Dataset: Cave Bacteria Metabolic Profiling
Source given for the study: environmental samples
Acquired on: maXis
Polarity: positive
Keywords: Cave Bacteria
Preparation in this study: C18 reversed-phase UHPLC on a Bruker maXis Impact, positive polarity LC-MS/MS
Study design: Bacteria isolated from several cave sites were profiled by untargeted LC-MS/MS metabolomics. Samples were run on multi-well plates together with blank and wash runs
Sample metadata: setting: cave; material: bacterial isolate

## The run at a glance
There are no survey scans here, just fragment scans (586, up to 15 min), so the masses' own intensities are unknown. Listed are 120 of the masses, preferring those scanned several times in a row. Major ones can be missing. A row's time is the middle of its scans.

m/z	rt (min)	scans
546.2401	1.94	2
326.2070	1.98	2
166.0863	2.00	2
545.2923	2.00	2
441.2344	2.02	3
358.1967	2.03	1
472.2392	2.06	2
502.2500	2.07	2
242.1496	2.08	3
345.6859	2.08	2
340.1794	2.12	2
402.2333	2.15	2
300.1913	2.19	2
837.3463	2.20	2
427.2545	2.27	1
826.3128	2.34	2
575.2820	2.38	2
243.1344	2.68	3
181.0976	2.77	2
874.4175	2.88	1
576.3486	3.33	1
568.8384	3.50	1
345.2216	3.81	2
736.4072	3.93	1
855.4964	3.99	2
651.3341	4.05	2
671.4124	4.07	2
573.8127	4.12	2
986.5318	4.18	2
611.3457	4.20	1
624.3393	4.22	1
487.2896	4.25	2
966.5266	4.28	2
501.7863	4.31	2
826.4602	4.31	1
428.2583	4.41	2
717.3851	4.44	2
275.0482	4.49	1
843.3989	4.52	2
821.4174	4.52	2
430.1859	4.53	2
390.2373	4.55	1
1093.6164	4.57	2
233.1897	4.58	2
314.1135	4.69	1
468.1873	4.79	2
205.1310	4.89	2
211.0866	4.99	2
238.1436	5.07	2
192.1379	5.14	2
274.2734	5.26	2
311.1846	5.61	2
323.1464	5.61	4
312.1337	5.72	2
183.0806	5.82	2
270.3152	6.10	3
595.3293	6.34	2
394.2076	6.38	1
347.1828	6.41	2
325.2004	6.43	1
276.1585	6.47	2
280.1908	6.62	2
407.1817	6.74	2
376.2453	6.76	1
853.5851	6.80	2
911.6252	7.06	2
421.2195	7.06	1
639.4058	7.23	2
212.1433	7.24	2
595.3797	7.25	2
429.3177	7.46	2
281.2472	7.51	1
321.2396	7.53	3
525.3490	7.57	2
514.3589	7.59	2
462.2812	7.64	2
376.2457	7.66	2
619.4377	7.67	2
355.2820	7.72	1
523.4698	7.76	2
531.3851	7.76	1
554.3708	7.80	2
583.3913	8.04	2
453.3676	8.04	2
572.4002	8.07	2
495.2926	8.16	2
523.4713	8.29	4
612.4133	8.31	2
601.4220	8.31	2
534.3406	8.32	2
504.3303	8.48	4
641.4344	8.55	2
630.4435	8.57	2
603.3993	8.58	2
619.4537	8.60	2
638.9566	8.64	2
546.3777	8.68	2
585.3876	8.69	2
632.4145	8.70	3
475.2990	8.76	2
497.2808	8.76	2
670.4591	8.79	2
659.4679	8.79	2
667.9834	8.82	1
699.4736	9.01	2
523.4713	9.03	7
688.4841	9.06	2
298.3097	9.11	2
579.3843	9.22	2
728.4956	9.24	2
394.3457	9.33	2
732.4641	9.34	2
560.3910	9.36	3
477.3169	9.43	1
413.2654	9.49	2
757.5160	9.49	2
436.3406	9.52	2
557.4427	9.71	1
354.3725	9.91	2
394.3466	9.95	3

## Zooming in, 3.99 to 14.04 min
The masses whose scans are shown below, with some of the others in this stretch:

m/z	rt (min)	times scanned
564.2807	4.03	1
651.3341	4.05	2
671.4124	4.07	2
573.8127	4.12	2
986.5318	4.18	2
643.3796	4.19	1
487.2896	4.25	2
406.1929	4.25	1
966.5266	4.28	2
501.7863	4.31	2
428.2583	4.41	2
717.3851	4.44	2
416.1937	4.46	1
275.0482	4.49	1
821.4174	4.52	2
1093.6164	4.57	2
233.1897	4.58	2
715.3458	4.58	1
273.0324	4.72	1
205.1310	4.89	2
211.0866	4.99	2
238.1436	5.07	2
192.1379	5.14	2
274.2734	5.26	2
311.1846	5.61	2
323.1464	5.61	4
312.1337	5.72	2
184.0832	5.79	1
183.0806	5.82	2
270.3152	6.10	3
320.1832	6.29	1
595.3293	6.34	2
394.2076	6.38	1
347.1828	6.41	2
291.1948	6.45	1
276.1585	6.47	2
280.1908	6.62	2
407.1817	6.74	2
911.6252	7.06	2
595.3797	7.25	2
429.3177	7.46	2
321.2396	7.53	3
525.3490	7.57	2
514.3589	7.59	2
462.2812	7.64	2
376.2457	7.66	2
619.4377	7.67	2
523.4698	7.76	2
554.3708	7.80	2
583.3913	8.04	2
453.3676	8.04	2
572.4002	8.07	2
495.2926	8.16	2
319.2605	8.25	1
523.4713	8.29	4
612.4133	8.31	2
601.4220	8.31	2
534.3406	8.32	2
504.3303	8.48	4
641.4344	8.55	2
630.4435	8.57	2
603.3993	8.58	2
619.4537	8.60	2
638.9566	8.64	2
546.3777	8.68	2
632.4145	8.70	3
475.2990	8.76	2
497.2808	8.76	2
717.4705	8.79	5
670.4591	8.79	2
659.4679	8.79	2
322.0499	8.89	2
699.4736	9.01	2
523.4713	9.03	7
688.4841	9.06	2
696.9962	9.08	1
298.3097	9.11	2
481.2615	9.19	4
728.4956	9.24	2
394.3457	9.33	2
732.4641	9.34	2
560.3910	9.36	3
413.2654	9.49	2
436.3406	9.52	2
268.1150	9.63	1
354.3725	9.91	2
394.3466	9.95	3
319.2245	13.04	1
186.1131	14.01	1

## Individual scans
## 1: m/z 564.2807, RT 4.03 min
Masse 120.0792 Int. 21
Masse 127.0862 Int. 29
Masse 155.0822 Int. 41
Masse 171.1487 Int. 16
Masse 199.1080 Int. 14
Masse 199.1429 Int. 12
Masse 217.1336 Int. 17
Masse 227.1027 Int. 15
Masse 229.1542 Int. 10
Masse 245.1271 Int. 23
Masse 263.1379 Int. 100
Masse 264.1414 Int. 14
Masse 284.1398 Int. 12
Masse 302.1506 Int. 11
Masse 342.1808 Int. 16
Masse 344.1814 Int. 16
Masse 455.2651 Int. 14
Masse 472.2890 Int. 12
Ion C30H38N5O6+, likely [M+H]+ of C30H37N5O6; structure open.
Chance of each structure for C30H37N5O6 [M+H]+: NCC(=O)N1CCCC1C(=O)NC(Cc1ccccc1)C(=O)N1CCCC1C(=O)NC(Cc1ccccc1)C(=O)O (in silico) 0.14; none of these 0.86
Peaks: m/z 120.0792 C8H10N+; m/z 127.0862 C6H11N2O+; m/z 155.0822 C7H11N2O2+; m/z 171.1487 C9H19N2O+; m/z 199.1080 C9H15N2O3+; m/z 217.1336 C13H17N2O+; m/z 227.1027 C10H15N2O4+; m/z 229.1542 C11H21N2O3+; m/z 284.1398 C16H18N3O2+; m/z 344.1814 C15H26N3O6+; m/z 455.2651 C25H35N4O4+

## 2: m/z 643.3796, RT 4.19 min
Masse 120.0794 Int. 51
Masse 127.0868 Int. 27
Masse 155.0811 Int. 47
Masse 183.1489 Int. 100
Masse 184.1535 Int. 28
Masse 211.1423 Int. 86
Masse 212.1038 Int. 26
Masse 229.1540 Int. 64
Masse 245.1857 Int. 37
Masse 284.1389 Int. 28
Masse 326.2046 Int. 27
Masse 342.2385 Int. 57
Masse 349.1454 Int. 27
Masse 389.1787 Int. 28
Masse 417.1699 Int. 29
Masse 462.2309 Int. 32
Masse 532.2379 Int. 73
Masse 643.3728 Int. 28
Ion C33H51N6O7+, likely [M+H]+ of C33H50N6O7; structure open. Likely class: Polypeptides.
Chance of each structure for C33H50N6O7 [M+H]+: CCC(C)C(NC(=O)C1CCCN1C(=O)C(Cc1ccccc1)NC(=O)C1CCCN1C(=O)CN)C(=O)NC(CC(C)C)C(=O)O 0.10; CCC(C)C(NC(=O)C(NC(=O)C1CCCN1C(=O)C(Cc1ccccc1)NC(=O)C1CCCN1C(=O)CN)C(C)CC)C(=O)O 0.08; none of these 0.82
Peaks: m/z 120.0794 C8H10N+; m/z 127.0868 C6H11N2O+; m/z 155.0811 C7H11N2O2+; m/z 183.1489 C10H19N2O+; m/z 212.1038 C9H14N3O3+; m/z 229.1540 C11H21N2O3+; m/z 245.1857 C12H25N2O3+; m/z 417.1699 C21H25N2O7+; m/z 462.2309 C22H32N5O6+

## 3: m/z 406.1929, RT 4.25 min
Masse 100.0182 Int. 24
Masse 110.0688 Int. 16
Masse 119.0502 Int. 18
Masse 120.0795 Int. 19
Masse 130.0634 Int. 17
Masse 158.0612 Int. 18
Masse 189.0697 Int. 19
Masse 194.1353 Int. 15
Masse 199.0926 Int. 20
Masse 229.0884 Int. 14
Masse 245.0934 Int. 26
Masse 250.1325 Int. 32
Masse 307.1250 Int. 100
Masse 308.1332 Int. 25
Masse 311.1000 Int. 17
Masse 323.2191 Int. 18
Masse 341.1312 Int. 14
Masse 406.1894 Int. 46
Tentative composition C20H28N3O6+. This ion alone may not settle the call.
Peaks: m/z 119.0502 C8H7O+; m/z 120.0795 C8H10N+; m/z 158.0612 C10H8NO+; m/z 189.0697 C15H9+; m/z 199.0926 C5H15N2O6+; m/z 311.1000 C17H15N2O4+

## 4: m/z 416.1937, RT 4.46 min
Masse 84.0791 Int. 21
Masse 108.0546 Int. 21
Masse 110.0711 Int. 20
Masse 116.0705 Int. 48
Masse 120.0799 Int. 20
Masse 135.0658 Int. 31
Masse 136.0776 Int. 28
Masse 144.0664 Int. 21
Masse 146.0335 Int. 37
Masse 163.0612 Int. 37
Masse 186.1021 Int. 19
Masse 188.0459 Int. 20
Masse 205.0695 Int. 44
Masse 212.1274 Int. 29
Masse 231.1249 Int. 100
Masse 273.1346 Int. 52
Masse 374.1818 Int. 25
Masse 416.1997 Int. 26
Losses from the precursor: C2H2O to 374.1818. Small ions: 116.0705 C5H10NO2+, 84.0791 C5H10N+. No formula scored well. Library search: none.

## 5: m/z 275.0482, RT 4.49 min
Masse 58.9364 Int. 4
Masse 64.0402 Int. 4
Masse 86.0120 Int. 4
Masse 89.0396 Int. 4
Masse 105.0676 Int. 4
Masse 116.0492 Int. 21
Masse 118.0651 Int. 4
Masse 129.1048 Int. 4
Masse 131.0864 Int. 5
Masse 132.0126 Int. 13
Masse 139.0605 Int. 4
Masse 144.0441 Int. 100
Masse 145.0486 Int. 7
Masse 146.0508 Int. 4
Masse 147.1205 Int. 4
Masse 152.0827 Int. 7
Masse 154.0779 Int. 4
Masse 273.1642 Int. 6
Ion C13H11N2O3S+, likely [M+H]+ of C13H10N2O3S; structure open. A better scan would help confirm this.
Chance of each structure for C13H10N2O3S [M+H]+: Indolokine A4, O=C(C1=NC(C(=O)O)CS1)c1c[nH]c2ccccc12 0.35; none of these 0.65
Peaks: m/z 89.0396 C7H5+; m/z 116.0492 C8H6N+; m/z 118.0651 C8H8N+; m/z 131.0864 C10H11+; m/z 132.0126 C4H6NO2S+; m/z 144.0441 C9H6NO+

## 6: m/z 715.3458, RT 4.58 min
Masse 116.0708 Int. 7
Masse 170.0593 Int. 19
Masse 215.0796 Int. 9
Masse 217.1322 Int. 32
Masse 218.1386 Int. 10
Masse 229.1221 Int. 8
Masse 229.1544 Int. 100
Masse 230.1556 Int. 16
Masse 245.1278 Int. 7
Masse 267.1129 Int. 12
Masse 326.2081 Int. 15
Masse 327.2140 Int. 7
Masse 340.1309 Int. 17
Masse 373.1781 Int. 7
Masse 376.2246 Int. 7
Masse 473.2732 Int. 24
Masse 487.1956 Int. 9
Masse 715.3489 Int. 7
Ion C35H51N6O8S+, likely [M+H]+ of C35H50N6O8S; structure open. A better scan would help confirm this.
Peaks: m/z 116.0708 C5H10NO2+; m/z 229.1544 C11H21N2O3+; m/z 245.1278 C14H17N2O2+; m/z 715.3489 C35H51N6O8S+ (precursor)

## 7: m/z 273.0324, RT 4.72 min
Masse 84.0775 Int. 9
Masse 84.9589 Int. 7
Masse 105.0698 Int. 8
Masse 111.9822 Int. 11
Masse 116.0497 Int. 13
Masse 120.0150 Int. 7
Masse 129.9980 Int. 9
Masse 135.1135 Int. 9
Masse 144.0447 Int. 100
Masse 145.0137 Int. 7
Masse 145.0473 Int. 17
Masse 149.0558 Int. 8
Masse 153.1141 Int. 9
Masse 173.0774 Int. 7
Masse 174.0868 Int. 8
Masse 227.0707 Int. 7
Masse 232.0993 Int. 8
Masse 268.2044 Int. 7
Tentative composition C13H9N2O3S+. Likely class: Indoles and derivatives.
Chance of each structure for C13H8N2O3S [M+H]+: Indolokine A5, O=C(O)c1csc(C(=O)c2c[nH]c3ccccc23)n1 0.48; none of these 0.52
Peaks: m/z 116.0497 C8H6N+; m/z 144.0447 C9H6NO+

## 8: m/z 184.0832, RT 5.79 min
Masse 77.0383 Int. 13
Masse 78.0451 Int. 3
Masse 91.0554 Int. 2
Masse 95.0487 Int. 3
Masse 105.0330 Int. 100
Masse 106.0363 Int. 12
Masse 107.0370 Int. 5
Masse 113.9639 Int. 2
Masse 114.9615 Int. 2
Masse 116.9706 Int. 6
Likely Benzophenone, O=C(c1ccccc1)c1ccccc1 (C13H10O, [M+H]+). Likely class: Benzene and substituted derivatives. The selected precursor is its M+1 isotope peak.

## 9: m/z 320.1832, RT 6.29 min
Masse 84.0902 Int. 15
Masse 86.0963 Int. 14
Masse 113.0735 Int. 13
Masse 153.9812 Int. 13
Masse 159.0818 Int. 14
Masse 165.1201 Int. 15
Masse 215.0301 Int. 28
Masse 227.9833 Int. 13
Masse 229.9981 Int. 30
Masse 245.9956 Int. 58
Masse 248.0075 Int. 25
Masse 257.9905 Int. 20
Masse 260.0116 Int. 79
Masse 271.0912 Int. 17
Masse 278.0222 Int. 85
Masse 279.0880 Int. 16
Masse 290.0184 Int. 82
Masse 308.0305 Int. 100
Small ions: 86.0963 C5H12N+. No formula scored well. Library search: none.

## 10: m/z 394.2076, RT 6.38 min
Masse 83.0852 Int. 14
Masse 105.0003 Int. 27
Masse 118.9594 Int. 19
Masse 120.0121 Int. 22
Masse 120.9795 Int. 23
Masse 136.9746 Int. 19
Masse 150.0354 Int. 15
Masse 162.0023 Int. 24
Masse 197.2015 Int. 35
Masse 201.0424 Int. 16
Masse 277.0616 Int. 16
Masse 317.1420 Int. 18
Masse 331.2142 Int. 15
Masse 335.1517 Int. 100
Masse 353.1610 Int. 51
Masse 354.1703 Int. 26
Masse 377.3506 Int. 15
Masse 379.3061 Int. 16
Small ions: 83.0852 C6H11+. No formula scored well. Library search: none.

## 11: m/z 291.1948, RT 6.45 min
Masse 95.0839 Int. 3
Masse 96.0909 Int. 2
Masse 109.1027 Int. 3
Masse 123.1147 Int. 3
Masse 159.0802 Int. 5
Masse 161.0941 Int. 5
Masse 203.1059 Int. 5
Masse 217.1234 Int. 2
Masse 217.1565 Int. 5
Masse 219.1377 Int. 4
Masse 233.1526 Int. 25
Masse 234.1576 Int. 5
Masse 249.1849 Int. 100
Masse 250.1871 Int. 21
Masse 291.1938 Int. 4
Ion formula C18H27O3+; adduct and structure open.
Chance of each structure: COC(=O)CC(O)c1cc(C(C)(C)C)c(O)c(C(C)(C)C)c1 as [M+H-H2O]+ 0.08; 1-(3,5-ditert-butyl-4-hydroxyphenyl)butane-1,3-dione, CC(=O)CC(=O)c1cc(C(C)(C)C)c(O)c(C(C)(C)C)c1 as [M+H]+ 0.05; none of these 0.87
Peaks: m/z 159.0802 C11H11O+; m/z 203.1059 C13H15O2+ (C5H12O lost); m/z 217.1565 C15H21O+ (C3H6O2 lost); m/z 219.1377 C14H19O2+ (C4H8O lost); m/z 233.1526 C15H21O2+ (C3H6O lost); m/z 249.1849 C16H25O2+ (C2H2O lost); m/z 291.1938 C18H27O3+ (precursor)

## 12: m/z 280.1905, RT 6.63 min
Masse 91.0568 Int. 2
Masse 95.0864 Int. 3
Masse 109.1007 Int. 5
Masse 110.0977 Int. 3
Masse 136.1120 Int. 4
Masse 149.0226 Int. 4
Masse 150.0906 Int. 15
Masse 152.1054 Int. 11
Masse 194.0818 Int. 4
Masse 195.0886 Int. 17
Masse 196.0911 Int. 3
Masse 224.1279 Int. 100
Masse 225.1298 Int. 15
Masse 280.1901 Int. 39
Ion C16H26NO3+, likely [M+H]+ of C16H25NO3; structure open.
Peaks: m/z 109.1007 C8H13+; m/z 150.0906 C9H12NO+; m/z 152.1054 C9H14NO+; m/z 224.1279 C12H18NO3+ (C4H8 lost); m/z 280.1901 C16H26NO3+ (precursor)

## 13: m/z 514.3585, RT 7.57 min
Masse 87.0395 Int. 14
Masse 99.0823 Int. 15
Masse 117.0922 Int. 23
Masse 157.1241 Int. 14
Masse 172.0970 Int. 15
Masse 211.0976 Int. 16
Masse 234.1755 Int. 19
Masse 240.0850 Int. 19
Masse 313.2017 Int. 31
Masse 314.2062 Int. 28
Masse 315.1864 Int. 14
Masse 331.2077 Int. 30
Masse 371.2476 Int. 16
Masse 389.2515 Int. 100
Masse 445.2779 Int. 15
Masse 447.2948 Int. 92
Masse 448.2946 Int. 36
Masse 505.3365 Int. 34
Small ions: 157.1241 C9H17O2+, 99.0823 C6H11O+. No formula scored well. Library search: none.

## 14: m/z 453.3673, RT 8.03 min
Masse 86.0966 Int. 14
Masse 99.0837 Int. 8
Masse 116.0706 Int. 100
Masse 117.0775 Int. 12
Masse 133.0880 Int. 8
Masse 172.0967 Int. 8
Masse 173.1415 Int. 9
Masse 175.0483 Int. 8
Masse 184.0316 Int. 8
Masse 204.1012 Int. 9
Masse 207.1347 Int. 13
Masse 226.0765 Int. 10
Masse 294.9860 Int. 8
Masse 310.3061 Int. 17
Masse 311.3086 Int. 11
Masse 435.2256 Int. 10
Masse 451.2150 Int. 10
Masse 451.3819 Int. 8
Small ions: 116.0706 C5H10NO2+, 86.0966 C5H12N+. Ranked ion formulas (unconfirmed): C26H49N2O4+, score 0.23. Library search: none.

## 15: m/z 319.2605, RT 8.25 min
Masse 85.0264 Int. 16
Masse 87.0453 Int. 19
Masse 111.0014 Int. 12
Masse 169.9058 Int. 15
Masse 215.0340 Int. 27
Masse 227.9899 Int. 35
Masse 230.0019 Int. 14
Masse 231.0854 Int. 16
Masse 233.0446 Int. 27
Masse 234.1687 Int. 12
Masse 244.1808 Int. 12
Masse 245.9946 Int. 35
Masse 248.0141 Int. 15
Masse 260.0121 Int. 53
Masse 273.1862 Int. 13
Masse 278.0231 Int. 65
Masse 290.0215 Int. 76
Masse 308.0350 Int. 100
Small ions: 87.0453 C4H7O2+. No formula scored well. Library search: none.

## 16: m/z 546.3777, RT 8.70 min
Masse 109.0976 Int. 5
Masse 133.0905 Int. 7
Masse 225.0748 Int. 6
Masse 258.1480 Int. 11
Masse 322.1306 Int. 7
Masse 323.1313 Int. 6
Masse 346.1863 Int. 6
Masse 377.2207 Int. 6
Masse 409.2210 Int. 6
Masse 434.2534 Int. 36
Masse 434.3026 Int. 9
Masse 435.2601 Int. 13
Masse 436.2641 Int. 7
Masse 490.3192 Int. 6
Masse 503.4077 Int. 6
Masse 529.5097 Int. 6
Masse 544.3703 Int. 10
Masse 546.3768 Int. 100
Losses from the precursor: C4H8 to 490.3192. No formula scored well. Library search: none.

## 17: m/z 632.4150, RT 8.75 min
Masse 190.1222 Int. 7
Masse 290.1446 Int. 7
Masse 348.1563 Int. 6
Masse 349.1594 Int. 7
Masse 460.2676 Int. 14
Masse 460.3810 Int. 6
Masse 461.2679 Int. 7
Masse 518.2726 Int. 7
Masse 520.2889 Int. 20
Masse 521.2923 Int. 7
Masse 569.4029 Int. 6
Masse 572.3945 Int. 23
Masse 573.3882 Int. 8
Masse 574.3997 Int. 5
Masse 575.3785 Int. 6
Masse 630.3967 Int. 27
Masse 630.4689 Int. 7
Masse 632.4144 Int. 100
Tentative composition C34H59NNaO8+. A better scan would help confirm this.
Peaks: m/z 349.1594 C17H26NaO6+; m/z 460.2676 C24H39NNaO6+; m/z 518.2726 C26H41NNaO8+; m/z 520.2889 C26H43NNaO8+; m/z 632.4144 C34H59NNaO8+ (precursor)

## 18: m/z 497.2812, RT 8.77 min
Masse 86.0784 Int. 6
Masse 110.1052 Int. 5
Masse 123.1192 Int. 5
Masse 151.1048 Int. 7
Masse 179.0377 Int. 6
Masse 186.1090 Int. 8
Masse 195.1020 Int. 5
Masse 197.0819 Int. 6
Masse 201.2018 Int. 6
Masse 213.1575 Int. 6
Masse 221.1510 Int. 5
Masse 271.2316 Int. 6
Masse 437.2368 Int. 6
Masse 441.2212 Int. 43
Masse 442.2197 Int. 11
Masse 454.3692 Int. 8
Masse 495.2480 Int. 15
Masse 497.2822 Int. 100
Ion formula C28H43NaO4P+; adduct and structure open. This ion alone may not settle the call.

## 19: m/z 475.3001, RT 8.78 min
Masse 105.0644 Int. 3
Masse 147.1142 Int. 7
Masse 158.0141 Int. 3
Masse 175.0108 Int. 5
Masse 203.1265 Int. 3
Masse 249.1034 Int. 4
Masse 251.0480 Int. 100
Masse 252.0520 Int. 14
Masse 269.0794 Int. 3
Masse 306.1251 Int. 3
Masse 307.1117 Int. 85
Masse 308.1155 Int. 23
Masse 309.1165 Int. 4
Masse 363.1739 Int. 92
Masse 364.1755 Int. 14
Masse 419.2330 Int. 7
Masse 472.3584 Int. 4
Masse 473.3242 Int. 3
Ion C28H44O4P+, likely [M+H]+ of C28H43O4P; structure open. Likely class: Organic phosphoric acids and derivatives.
Peaks: m/z 307.1117 C16H20O4P+; m/z 363.1739 C20H28O4P+; m/z 419.2330 C24H36O4P+ (C4H8 lost)

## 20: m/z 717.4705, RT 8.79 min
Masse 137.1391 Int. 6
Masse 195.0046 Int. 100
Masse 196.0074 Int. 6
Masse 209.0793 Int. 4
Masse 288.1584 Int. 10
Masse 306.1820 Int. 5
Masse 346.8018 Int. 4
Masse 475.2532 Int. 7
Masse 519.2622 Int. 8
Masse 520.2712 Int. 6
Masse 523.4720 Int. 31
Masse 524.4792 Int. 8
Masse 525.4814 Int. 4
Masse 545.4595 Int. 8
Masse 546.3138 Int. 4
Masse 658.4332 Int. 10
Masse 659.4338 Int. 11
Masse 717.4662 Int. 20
Tentative composition C36H71NaO10P+. Likely class: Glycerophospholipids.

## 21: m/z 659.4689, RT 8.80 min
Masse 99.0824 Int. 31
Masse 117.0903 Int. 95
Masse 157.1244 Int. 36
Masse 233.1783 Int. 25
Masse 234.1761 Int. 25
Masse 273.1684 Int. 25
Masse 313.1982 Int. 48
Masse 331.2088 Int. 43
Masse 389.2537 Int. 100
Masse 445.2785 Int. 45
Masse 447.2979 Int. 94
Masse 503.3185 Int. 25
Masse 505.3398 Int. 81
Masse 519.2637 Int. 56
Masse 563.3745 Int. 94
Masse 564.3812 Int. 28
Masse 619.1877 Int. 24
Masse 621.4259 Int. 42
Small ions: 99.0824 C6H11O+. No formula scored well. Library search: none.

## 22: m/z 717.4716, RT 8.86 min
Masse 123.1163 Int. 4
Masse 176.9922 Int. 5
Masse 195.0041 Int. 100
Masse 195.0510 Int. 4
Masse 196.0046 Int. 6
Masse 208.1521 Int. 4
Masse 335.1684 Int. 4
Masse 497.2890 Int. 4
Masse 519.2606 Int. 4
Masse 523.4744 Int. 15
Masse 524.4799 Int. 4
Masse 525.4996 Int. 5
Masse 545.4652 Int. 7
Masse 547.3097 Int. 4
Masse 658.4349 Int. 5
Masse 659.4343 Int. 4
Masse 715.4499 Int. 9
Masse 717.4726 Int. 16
Tentative composition C36H71NaO10P+.
Peaks: m/z 176.9922 C3H7NaO5P+; m/z 195.0510 C6H11O7+; m/z 525.4996 C35H66NaO+; m/z 545.4652 C32H66O4P+; m/z 717.4726 C36H71NaO10P+ (precursor)

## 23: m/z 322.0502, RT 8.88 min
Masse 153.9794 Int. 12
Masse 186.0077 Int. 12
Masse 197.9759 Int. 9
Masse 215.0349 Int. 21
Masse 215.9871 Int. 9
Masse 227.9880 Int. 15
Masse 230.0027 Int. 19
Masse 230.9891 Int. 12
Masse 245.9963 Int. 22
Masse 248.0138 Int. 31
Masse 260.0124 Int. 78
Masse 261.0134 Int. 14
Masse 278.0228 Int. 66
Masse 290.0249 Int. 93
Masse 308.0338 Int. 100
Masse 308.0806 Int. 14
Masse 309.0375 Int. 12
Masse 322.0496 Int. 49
Losses from the precursor: CH4O to 290.0249, C3H9NO2 to 230.9891. Ranked ion formulas (unconfirmed): C13H12N3O5S+, score 0.30. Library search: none.

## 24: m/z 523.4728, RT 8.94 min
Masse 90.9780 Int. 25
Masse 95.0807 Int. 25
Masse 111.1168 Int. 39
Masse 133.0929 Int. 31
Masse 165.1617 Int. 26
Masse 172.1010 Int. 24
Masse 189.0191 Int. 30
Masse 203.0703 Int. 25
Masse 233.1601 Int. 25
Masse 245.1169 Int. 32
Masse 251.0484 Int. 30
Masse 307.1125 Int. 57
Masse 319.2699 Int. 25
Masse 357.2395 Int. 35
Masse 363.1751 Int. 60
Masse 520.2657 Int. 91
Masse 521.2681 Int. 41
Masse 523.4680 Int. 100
Small ions: 111.1168 C8H15+. No formula scored well. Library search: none.

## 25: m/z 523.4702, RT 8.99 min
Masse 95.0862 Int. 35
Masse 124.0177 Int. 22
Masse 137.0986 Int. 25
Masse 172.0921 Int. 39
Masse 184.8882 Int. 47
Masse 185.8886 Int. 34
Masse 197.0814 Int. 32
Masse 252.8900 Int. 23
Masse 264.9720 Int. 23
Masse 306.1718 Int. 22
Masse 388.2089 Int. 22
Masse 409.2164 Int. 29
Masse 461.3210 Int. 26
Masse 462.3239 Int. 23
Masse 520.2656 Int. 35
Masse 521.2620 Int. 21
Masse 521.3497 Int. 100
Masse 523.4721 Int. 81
Small ions: 95.0862 C7H11+. No formula scored well. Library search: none.

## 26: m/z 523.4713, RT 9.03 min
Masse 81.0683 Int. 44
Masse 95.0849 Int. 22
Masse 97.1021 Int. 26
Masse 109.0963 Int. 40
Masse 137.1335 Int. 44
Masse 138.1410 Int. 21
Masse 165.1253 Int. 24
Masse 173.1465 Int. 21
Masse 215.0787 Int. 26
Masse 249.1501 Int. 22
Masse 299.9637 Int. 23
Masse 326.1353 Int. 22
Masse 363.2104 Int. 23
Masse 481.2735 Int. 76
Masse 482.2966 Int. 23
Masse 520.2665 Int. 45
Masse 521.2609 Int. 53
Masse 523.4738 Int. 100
Small ions: 137.1335 C10H17+, 97.1021 C7H13+. No formula scored well. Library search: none.

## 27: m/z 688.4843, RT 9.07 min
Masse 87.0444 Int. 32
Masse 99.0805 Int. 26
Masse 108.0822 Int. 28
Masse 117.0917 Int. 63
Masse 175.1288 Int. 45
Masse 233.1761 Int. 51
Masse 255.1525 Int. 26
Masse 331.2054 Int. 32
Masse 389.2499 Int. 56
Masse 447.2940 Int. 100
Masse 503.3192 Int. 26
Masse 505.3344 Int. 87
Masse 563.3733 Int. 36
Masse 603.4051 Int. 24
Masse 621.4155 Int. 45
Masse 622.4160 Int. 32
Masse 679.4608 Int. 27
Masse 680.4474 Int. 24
Small ions: 108.0822 C7H10N+, 87.0444 C4H7O2+. No formula scored well. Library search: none.

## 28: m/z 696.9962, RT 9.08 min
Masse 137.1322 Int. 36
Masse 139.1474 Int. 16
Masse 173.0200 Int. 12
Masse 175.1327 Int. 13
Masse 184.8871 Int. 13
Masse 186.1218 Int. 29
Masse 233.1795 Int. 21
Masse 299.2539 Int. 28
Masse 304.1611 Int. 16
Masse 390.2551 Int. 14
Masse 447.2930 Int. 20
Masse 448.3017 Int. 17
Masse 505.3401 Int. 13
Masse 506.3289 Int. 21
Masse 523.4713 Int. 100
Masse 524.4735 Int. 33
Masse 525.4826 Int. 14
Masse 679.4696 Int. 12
Small ions: 139.1474 C10H19+. No formula scored well. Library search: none.

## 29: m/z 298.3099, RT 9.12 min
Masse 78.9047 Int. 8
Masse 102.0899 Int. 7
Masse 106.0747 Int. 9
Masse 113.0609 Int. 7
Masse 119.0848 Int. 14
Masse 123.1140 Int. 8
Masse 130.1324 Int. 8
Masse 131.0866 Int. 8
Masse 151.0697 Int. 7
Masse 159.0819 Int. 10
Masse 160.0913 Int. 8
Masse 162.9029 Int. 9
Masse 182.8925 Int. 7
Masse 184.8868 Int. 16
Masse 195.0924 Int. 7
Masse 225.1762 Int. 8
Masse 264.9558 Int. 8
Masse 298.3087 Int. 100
Tentative composition C19H40NO+. A better scan would help confirm this.

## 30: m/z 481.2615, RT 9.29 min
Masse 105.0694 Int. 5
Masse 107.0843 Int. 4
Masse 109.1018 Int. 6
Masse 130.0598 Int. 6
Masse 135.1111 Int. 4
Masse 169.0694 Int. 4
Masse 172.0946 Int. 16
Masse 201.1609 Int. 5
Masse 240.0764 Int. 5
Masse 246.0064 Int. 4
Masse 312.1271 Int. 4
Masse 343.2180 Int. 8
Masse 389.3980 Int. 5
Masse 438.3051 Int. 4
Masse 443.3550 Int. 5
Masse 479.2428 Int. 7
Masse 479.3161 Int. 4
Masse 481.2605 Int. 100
Small ions: 135.1111 C5H15N2O2+, 109.1018 C8H13+. No formula scored well. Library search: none.

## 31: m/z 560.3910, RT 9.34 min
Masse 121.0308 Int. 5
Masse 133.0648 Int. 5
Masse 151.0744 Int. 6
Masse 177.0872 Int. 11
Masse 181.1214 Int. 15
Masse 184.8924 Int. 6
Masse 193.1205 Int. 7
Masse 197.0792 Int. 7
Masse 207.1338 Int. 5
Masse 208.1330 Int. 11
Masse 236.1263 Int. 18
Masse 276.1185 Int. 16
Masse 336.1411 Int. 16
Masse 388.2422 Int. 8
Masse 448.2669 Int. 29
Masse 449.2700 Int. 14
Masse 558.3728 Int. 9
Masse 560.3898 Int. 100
Ion C31H55NNaO6+, likely [M+Na]+ of C31H55NO6; structure open. A better scan would help confirm this.
Peaks: m/z 133.0648 C9H9O+; m/z 177.0872 C9H14NaO2+; m/z 207.1338 C11H20NaO2+; m/z 276.1185 C13H19NNaO4+; m/z 336.1411 C15H23NNaO6+; m/z 388.2422 C21H35NNaO4+; m/z 448.2669 C23H39NNaO6+; m/z 560.3898 C31H55NNaO6+ (precursor)

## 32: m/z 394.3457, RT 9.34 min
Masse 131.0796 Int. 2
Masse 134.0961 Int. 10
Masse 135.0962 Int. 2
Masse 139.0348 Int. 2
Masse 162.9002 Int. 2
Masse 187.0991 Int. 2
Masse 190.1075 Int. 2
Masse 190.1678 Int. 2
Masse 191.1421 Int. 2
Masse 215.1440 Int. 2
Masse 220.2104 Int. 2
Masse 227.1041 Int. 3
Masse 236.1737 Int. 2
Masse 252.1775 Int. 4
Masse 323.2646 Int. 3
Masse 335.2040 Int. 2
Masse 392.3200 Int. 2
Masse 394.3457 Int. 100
Tentative composition C28H44N+. A better scan would help confirm this.

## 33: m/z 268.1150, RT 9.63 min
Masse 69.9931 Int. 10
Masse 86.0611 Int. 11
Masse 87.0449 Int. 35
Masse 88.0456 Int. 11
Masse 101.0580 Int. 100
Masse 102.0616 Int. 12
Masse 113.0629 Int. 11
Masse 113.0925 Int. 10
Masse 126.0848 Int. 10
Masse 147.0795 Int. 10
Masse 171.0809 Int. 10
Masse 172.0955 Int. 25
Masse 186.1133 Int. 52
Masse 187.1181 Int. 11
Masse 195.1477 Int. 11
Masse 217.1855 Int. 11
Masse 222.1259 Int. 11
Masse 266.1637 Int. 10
Small ions: 87.0449 C4H7O2+, 86.0611 C4H8NO+. Ranked ion formulas (unconfirmed): C13H18NO5+, score 0.13. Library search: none.

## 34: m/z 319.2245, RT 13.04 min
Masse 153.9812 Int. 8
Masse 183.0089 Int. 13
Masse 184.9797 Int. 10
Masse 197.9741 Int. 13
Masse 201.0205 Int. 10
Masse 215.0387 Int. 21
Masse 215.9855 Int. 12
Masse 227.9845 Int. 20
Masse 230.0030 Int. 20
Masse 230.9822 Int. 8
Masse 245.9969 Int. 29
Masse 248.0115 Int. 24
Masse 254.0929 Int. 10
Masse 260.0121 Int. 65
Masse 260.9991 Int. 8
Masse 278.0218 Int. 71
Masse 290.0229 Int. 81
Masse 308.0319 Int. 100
No formula scored well. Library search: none.

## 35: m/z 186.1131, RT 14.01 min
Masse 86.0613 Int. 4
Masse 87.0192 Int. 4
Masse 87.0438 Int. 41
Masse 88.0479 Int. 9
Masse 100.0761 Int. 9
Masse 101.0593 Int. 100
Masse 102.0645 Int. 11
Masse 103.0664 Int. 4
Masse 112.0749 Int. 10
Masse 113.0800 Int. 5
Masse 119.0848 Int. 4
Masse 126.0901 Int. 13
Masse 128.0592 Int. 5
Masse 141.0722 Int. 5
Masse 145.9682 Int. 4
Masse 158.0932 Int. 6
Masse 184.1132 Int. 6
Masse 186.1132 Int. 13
Ion formula C9H16NO3+; adduct and structure open.
Peaks: m/z 86.0613 C4H8NO+; m/z 87.0438 C4H7O2+ (C5H9NO lost); m/z 100.0761 C5H10NO+ (C4H6O2 lost); m/z 101.0593 C5H9O2+ (C4H7NO lost); m/z 112.0749 C6H10NO+ (C3H6O2 lost); m/z 126.0901 C7H12NO+ (C2H4O2 lost); m/z 186.1132 C9H16NO3+ (precursor)

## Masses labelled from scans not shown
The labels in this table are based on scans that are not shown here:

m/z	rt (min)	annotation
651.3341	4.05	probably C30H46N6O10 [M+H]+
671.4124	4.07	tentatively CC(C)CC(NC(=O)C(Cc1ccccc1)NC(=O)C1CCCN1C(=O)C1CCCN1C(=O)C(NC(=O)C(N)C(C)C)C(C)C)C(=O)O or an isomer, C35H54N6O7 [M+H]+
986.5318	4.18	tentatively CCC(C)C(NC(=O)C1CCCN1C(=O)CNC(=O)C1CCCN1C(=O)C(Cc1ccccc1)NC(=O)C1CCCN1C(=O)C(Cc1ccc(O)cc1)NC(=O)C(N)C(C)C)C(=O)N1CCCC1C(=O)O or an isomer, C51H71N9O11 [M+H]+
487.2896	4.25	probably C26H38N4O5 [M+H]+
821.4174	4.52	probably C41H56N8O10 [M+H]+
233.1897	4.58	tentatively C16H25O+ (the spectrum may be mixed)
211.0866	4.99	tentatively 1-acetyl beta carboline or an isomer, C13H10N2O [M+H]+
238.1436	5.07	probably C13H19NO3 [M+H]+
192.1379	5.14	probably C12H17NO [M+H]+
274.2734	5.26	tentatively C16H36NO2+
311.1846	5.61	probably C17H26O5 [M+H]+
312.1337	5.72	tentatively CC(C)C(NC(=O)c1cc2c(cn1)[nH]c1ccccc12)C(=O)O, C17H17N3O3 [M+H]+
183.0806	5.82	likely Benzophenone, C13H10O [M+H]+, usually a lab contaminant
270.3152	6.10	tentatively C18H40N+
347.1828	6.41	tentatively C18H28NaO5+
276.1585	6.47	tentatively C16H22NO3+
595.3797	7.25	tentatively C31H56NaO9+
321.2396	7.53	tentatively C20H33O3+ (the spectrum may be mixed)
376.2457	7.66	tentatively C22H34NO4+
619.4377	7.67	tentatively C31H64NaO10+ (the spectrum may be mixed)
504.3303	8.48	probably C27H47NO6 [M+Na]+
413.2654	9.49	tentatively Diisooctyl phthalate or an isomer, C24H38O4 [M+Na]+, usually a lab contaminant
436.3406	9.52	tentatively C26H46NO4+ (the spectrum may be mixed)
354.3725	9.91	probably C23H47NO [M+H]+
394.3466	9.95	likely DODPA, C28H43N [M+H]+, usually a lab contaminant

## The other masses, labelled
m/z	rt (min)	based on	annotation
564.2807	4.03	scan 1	probably C30H37N5O6 [M+H]+
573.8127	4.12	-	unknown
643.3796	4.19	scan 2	probably C33H50N6O7 [M+H]+
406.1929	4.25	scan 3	tentatively C20H28N3O6+
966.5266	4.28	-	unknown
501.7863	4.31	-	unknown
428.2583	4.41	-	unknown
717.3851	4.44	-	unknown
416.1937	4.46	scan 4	unknown
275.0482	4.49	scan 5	probably C13H10N2O3S [M+H]+
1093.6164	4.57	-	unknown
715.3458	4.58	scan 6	probably C35H50N6O8S [M+H]+
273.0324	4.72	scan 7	tentatively C13H9N2O3S+
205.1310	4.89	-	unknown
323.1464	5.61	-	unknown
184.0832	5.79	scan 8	perhaps an isotope peak of C13H11O+
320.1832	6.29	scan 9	unknown
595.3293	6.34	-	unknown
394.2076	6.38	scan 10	unknown
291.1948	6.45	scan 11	C18H27O3+
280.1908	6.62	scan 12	probably C16H25NO3 [M+H]+
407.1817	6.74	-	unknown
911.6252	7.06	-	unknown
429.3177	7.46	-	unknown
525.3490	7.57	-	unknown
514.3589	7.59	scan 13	unknown
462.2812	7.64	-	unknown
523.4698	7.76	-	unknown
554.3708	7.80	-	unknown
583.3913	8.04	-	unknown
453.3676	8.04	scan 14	unknown
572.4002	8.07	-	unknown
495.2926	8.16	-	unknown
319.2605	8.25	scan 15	unknown
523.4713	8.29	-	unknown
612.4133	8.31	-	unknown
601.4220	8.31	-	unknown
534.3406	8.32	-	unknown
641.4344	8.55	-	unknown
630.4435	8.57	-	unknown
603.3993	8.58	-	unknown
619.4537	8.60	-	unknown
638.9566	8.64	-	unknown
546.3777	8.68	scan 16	unknown
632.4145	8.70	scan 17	tentatively C34H59NNaO8+
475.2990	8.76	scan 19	probably C28H43O4P [M+H]+
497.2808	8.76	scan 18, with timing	probably [M+Na]+ of the molecule that gives 475.2990 (C28H43O4P)
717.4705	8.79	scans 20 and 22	tentatively C36H71NaO10P+
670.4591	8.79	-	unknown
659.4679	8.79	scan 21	unknown
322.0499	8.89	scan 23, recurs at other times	unknown (perhaps background, or a peak's tail)
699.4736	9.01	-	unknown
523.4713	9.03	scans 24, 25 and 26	unknown
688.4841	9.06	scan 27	unknown
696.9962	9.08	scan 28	unknown
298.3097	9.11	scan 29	tentatively C19H40NO+
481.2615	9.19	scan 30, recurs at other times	unknown (perhaps background, or a peak's tail)
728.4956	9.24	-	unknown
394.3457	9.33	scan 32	tentatively C28H44N+
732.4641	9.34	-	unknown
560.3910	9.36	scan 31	probably C31H55NO6 [M+Na]+
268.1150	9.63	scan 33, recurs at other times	unknown (perhaps background, or a peak's tail)
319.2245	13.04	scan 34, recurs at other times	unknown (perhaps background, or a peak's tail)
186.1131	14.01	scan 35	C9H16NO3+

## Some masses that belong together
- At 8.76 min, 2 masses probably come from one molecule, C28H43O4P: 475.2990 [M+H]+ and 497.2808 [M+Na]+.